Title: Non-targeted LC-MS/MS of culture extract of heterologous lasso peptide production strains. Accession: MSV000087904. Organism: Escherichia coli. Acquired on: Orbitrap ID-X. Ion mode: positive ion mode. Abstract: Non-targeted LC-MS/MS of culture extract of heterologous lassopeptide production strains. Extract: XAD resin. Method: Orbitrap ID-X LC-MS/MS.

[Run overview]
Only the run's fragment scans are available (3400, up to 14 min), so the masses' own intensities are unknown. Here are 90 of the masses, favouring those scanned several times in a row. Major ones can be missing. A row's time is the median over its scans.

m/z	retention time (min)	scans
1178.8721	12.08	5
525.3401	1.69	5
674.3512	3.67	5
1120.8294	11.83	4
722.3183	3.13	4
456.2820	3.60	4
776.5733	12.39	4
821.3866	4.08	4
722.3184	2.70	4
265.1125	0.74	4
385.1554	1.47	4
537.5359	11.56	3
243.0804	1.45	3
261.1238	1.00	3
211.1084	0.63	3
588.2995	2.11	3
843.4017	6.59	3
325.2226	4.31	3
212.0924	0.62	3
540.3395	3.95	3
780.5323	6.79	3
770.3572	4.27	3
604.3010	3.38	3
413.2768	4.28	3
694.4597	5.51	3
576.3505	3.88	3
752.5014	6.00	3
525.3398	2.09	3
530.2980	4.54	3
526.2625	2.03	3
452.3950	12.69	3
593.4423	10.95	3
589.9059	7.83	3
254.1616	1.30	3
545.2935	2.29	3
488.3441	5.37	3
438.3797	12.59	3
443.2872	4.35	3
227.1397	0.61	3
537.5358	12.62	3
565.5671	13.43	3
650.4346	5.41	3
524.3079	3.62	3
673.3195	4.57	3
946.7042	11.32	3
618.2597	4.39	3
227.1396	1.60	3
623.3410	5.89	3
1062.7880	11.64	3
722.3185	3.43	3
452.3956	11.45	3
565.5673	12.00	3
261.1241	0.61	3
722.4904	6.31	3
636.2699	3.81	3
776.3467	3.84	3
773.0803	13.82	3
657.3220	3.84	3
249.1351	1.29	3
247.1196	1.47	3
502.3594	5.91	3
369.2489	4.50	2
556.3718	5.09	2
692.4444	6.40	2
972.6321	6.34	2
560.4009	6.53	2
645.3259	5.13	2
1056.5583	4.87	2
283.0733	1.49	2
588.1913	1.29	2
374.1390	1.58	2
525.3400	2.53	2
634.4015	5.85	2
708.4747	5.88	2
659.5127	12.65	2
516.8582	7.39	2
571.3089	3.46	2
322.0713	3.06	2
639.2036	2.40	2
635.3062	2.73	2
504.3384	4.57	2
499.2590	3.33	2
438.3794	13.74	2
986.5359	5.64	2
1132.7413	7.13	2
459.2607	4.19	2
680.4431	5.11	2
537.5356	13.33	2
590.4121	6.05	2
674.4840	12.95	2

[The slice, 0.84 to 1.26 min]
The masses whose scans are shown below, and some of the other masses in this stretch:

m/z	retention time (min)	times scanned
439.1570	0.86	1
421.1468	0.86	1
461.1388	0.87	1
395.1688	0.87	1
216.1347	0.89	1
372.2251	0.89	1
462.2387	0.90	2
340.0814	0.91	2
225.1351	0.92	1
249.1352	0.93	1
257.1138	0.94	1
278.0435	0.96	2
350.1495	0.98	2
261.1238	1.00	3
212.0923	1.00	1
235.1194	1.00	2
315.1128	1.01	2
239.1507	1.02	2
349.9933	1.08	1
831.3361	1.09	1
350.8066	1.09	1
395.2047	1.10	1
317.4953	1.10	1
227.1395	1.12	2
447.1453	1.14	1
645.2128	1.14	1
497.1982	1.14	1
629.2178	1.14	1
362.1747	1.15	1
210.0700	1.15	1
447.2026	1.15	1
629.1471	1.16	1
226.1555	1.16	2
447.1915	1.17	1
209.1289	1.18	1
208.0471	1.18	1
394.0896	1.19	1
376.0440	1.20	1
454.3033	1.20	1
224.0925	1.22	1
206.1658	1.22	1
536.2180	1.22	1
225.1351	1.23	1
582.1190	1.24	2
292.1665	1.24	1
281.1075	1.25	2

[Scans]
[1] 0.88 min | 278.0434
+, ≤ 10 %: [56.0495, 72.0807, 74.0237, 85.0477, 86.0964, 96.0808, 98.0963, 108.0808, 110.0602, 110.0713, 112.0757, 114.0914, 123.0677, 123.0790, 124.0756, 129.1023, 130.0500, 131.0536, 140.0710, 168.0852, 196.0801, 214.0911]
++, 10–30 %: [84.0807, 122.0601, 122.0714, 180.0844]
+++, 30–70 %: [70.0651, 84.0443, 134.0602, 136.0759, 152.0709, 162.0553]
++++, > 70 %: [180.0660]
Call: Ion C9H13NO7P+, likely [M+H]+ of C9H12NO7P; structure open. Estimated probability 0.79.
Assigned peaks:
- 180.0660 = C9H10NO3+
- 152.0709 = C8H10NO2+
- 136.0759 = C8H10NO+
- 134.0602 = C8H8NO+
- 130.0500 = C5H8NO3+
- 124.0756 = C7H10NO+
- 122.0601 = C7H8NO+
- 112.0757 = C6H10NO+
- 108.0808 = C7H10N+
- 84.0807 = C5H10N+
- 84.0443 = C4H6NO+
- 72.0807 = C4H10N+
- 70.0651 = C4H8N+
- 56.0495 = C3H6N+
Structure candidates for C9H12NO7P [M+H]+, most likely first:
- Cc1ncc(COP(=O)(O)O)c(CC(=O)O)c1O (in silico) 6%
- Cc1ncc(CCOP(=O)(O)O)c(C(=O)O)c1O (in silico) 5%
- none of these 89%

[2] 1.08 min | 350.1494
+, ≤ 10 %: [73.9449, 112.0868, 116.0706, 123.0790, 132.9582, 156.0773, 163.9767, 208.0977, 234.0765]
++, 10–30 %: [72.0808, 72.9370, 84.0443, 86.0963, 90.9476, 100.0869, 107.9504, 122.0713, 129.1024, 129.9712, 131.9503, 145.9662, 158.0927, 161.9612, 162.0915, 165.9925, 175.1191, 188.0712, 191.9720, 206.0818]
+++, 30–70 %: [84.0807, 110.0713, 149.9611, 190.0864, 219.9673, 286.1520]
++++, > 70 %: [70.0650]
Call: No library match. No formula scored well. Small ions: 158.0927 C6H12N3O2+, 129.1024 C6H13N2O+, 122.0713 C6H8N3+, 116.0706 C5H10NO2+, 112.0868 C5H10N3+, 110.0713 C5H8N3+, 100.0869 C4H10N3+, 86.0963 C5H12N+, 84.0807 C5H10N+, 84.0443 C4H6NO+, 72.0808 C4H10N+, 70.0650 C4H8N+. Possible markers: 110.0713 (histidine immonium), 86.0963 (leucine or isoleucine immonium), 84.0807 (lysine or pipecolate immonium).

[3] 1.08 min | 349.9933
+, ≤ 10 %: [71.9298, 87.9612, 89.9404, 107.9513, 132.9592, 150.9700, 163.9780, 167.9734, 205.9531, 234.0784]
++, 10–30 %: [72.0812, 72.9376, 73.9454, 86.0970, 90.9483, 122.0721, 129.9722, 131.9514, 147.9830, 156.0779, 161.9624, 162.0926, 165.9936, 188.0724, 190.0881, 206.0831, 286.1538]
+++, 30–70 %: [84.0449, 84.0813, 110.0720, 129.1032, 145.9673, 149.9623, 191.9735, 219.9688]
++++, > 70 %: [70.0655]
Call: Probably not a sample metabolite as such: iron adduct ion, FeC10H14O10+. Estimated probability 0.76.

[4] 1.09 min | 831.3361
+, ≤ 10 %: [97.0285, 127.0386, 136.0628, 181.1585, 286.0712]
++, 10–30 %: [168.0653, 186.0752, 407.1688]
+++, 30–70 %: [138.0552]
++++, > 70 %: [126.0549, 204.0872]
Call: Ion C32H55N4O21+, likely [M+H]+ of C32H54N4O21; structure open. Estimated probability 0.92.
Assigned peaks:
- 286.0712 = C15H12NO5+
- 204.0872 = C8H14NO5+
- 186.0752 = C6H10N4O3+•
- 181.1585 = C12H21O+
- 168.0653 = C8H10NO3+
- 138.0552 = C7H8NO2+
- 127.0386 = C6H7O3+
- 126.0549 = C6H8NO2+
- 97.0285 = C5H5O2+
Structure candidates for C32H54N4O21 [M+H]+, most likely first:
- N,N',N'',N'''-tetraacetylchitotetraose, CC(=O)NC1C(O)OC(CO)C(OC2OC(CO)C(OC3OC(CO)C(OC4OC(CO)C(O)C(O)C4NC(C)=O)C(O)C3NC(C)=O)C(O)C2NC(C)=O)C1O 15%
- beta-GalpNAc-(1->4)-GlcpNAc-(1->3)-GalpNAc-(1->4)-GlcpNAc, CC(=O)NC1C(O)OC(CO)C(OC2OC(CO)C(O)C(OC3OC(CO)C(OC4OC(CO)C(O)C(O)C4NC(C)=O)C(O)C3NC(C)=O)C2NC(C)=O)C1O 3%
- none of these 82%

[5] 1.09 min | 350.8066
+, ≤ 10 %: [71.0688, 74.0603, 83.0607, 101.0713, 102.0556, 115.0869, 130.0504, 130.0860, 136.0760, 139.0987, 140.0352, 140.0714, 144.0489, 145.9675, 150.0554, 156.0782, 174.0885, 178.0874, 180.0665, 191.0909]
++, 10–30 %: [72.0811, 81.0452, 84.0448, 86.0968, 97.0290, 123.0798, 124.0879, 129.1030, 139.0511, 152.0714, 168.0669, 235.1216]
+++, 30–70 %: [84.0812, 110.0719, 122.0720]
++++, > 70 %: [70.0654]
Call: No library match. No formula scored well. Small ions: 140.0714 C7H10NO2+, 136.0760 C8H10NO+, 130.0504 C5H8NO3+, 129.1030 C6H13N2O+, 102.0556 C4H8NO2+, 97.0290 C5H5O2+, 86.0968 C5H12N+, 84.0812 C5H10N+, 84.0448 C4H6NO+, 83.0607 C4H7N2+, 81.0452 C4H5N2+, 74.0603 C3H8NO+, 72.0811 C4H10N+, 70.0654 C4H8N+. Possible markers: 86.0968 (leucine or isoleucine immonium), 84.0812 (lysine or pipecolate immonium), 84.0448 (glutamate or glutamine fragment).

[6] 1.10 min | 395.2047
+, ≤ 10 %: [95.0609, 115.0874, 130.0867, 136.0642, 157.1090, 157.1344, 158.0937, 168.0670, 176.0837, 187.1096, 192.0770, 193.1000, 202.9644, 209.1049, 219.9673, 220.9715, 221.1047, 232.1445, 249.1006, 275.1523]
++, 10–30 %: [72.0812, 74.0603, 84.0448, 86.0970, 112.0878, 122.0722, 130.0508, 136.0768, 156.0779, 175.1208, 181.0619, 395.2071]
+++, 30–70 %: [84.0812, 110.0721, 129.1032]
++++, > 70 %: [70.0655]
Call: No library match. No formula scored well. Small ions: 130.0867 C6H12NO2+, 86.0970 C5H12N+, 84.0812 C5H10N+, 84.0448 C4H6NO+, 74.0603 C3H8NO+, 72.0812 C4H10N+, 70.0655 C4H8N+. Possible markers: 86.0970 (leucine or isoleucine immonium), 84.0812 (lysine or pipecolate immonium), 84.0448 (glutamate or glutamine fragment).

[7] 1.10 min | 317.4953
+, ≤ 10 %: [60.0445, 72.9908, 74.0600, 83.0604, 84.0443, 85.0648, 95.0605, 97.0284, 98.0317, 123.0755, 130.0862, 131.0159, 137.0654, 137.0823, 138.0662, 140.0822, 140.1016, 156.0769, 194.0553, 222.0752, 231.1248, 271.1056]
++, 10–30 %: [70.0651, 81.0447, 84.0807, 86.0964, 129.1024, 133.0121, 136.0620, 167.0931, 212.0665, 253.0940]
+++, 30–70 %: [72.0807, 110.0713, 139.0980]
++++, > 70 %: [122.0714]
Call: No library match. No formula scored well. Small ions: 110.0713 C5H8N3+, 86.0964 C5H12N+, 84.0807 C5H10N+, 84.0443 C4H6NO+, 81.0447 C4H5N2+, 72.0807 C4H10N+, 70.0651 C4H8N+. Possible markers: 110.0713 (histidine immonium), 84.0807 (lysine or pipecolate immonium), 70.0651 (proline immonium).

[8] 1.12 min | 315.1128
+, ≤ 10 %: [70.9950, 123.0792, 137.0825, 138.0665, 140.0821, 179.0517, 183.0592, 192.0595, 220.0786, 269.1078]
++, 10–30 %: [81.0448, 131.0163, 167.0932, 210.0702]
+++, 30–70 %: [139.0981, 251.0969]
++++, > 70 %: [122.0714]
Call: Ion formula probably C12H19N4O4S+. Estimated probability 0.64.
Assigned peaks:
- 269.1078 = C11H17N4O2S+
- 251.0969 = C11H15N4OS+
- 210.0702 = C9H12N3OS+
- 192.0595 = C9H10N3S+
- 167.0932 = C7H11N4O+
- 140.0821 = C6H10N3O+
- 139.0981 = C6H11N4+
- 138.0665 = C6H8N3O+
- 131.0163 = C5H7O2S+
- 122.0714 = C6H8N3+
- 81.0448 = C4H5N2+
Structure candidates for C12H18N4O4S [M+H]+, most likely first:
- CC(=C(CCO)S(=O)O)N(C=O)Cc1cnc(C)nc1N 12%
- none of these 88%

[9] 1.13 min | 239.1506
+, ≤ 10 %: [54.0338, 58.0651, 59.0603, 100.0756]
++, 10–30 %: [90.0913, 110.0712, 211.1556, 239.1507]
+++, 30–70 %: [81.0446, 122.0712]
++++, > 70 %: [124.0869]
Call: Ion formula C11H19N4O2+; adduct and structure open. Estimated probability 0.97.
Assigned peaks:
- 239.1507 = C11H19N4O2+ precursor
- 211.1556 = C10H19N4O+
- 124.0869 = C6H10N3+
- 122.0712 = C6H8N3+
- 110.0712 = C5H8N3+
- 90.0913 = C4H12NO+
- 81.0446 = C4H5N2+
- 58.0651 = C3H8N+

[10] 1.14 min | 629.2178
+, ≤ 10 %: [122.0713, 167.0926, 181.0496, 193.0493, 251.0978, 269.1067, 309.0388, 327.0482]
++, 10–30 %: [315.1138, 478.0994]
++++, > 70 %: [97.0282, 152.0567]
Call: Ion formula probably C24H37N8O8S2+. Another ion of the same compound would help confirm this. Estimated probability 0.52.
Assigned peaks:
- 97.0282 = C5H5O2+

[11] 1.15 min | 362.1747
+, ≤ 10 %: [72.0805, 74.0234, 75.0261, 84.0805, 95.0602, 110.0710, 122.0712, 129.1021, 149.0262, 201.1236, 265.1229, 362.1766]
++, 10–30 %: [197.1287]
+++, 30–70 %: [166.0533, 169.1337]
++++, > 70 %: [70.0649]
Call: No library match. Candidate ion formulas, none certain: C15H28N3O5S+ 0.44. Small ions: 169.1337 C9H17N2O+, 129.1021 C6H13N2O+, 110.0710 C5H8N3+, 84.0805 C5H10N+, 74.0234 C2H4NO2+, 72.0805 C4H10N+, 70.0649 C4H8N+. Possible markers: 70.0649 (proline immonium).

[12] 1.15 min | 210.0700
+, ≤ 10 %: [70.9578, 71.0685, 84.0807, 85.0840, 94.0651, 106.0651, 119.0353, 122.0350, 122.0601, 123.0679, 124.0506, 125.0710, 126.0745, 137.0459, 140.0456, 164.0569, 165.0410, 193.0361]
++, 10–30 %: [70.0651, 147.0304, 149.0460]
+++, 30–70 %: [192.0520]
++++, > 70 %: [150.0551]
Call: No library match. No formula scored well. Small ions: 125.0710 C6H9N2O+, 124.0506 C5H6N3O+, 122.0350 C5H4N3O+, 94.0651 C6H8N+, 84.0807 C5H10N+, 70.0651 C4H8N+.

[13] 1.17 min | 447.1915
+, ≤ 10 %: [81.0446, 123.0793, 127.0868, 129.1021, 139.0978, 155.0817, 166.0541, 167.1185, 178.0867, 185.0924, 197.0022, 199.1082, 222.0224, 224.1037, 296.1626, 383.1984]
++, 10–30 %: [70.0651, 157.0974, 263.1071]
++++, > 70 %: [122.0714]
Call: Ion formula probably C18H31N4O7S+. Another ion of the same compound would help confirm this. Estimated probability 0.68.
Assigned peaks:
- 263.1071 = C10H19N2O4S+
- 224.1037 = C10H14N3O3+
- 222.0224 = C10H8NO3S+
- 199.1082 = C9H15N2O3+
- 197.0022 = C7H5N2O3S+
- 185.0924 = C8H13N2O3+
- 166.0541 = C5H12NO3S+
- 157.0974 = C7H13N2O2+
- 122.0714 = C6H8N3+
- 81.0446 = C4H5N2+
- 70.0651 = C4H8N+

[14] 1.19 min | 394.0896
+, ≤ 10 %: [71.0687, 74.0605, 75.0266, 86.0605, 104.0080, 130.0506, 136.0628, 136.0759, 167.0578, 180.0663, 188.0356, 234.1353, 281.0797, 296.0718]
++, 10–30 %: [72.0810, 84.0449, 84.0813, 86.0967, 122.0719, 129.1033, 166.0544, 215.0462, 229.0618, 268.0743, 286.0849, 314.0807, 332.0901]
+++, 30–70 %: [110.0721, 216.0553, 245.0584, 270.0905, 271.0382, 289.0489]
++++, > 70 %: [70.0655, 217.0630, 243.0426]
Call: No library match. No formula scored well. Small ions: 136.0759 C8H10NO+, 130.0506 C5H8NO3+, 86.0967 C5H12N+, 86.0605 C4H8NO+, 84.0813 C5H10N+, 84.0449 C4H6NO+, 74.0605 C3H8NO+, 72.0810 C4H10N+, 70.0655 C4H8N+. Possible markers: 84.0813 (lysine or pipecolate immonium), 84.0449 (glutamate or glutamine fragment), 70.0655 (proline immonium).

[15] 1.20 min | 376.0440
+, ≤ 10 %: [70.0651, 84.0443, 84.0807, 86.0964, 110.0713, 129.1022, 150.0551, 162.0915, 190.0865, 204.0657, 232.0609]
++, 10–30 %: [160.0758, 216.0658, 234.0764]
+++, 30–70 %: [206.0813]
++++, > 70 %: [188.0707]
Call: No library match. Candidate ion formulas, none certain: C16H14N3O4S2+ 0.09. Small ions: 84.0807 C5H10N+.

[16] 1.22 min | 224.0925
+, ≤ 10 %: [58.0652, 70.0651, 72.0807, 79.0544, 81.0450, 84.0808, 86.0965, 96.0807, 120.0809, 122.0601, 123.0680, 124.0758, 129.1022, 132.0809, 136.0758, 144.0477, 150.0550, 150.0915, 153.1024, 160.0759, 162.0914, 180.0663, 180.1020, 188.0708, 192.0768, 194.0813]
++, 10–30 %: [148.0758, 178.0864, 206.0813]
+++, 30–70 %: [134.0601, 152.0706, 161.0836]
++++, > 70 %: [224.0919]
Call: Ion C11H14NO4+, likely [M+H]+ of C11H13NO4; structure open. Estimated probability 0.78.
Assigned peaks:
- 224.0919 = C11H14NO4+ precursor
- 206.0813 = C11H12NO3+
- 188.0708 = C11H10NO2+
- 178.0864 = C10H12NO2+
- 162.0914 = C10H12NO+
- 161.0836 = C10H11NO+•
- 160.0759 = C10H10NO+
- 152.0706 = C8H10NO2+
- 150.0915 = C9H12NO+
- 148.0758 = C9H10NO+
- 136.0758 = C8H10NO+
- 134.0601 = C8H8NO+
- 124.0758 = C7H10NO+
- 122.0601 = C7H8NO+
- 84.0808 = C5H10N+
- 72.0807 = C4H10N+
- 70.0651 = C4H8N+
- 58.0652 = C3H8N+

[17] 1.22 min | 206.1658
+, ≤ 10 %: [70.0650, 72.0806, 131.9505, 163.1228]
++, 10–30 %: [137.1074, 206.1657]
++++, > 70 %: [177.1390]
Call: Ion C12H20N3+, likely [M+H]+ of C12H19N3; structure open. Estimated probability 0.82.
Assigned peaks:
- 206.1657 = C12H20N3+ precursor
- 177.1390 = C11H17N2+
- 137.1074 = C8H13N2+
- 72.0806 = C4H10N+
- 70.0650 = C4H8N+

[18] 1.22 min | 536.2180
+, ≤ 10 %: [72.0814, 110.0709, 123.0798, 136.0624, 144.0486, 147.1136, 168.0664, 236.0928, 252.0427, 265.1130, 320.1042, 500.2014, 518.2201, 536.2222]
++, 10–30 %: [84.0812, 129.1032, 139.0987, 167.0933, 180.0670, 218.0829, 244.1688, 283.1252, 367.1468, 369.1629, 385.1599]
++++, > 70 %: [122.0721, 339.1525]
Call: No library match. No formula scored well. Small ions: 110.0709 C5H8N3+, 84.0812 C5H10N+.

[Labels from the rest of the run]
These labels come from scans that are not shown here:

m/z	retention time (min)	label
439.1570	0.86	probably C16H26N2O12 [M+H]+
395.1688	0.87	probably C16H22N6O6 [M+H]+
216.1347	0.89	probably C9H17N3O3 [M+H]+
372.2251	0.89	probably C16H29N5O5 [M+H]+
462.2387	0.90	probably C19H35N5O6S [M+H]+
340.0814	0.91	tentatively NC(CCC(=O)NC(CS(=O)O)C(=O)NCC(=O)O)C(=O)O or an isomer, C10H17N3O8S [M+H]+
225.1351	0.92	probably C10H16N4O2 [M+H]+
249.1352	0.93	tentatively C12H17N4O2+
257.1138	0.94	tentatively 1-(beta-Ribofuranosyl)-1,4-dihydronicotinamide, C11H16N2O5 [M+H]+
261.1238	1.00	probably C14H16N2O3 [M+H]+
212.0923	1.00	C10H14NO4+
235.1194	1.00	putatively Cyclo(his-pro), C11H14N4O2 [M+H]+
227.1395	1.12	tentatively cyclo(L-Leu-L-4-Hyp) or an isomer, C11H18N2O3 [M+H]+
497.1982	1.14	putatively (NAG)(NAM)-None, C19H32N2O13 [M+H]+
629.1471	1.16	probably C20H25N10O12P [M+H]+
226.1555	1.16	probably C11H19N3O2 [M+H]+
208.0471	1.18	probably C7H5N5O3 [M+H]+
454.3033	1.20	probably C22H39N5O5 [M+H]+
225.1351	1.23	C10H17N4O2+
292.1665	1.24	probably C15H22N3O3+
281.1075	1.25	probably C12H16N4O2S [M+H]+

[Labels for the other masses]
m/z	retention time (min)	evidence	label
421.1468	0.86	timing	probably [M+H-H2O]+ of the molecule that gives 439.1570 (C16H26N2O12)
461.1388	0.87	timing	probably [M+Na]+ of the molecule that gives 439.1570 (C16H26N2O12)
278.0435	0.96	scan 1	probably C9H12NO7P [M+H]+
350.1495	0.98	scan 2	unlabelled
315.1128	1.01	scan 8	tentatively C12H19N4O4S+
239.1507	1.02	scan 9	C11H19N4O2+
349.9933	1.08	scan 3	probably an iron adduct ion
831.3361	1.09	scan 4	probably C32H54N4O21 [M+H]+
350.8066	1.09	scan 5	unlabelled
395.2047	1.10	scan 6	unlabelled
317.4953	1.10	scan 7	unlabelled
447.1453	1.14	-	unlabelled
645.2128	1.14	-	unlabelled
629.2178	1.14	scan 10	tentatively C24H37N8O8S2+
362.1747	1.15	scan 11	unlabelled
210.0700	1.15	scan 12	unlabelled
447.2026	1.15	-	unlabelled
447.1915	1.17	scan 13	tentatively C18H31N4O7S+
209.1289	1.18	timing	probably [M+H-NH3]+ of the molecule that gives 226.1555 (C11H19N3O2)
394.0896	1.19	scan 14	unlabelled
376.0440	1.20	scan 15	unlabelled
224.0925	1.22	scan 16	probably C11H13NO4 [M+H]+
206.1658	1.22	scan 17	probably C12H19N3 [M+H]+
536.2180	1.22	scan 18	unlabelled
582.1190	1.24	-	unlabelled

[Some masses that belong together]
- At 0.86 min, 3 masses probably come from one molecule, C16H26N2O12: 439.1570 [M+H]+, 461.1388 [M+Na]+ and 421.1468 [M+H-H2O]+.
- At 1.16 min, 2 masses probably come from one molecule, C11H19N3O2: 226.1555 [M+H]+ and 209.1289 [M+H-NH3]+.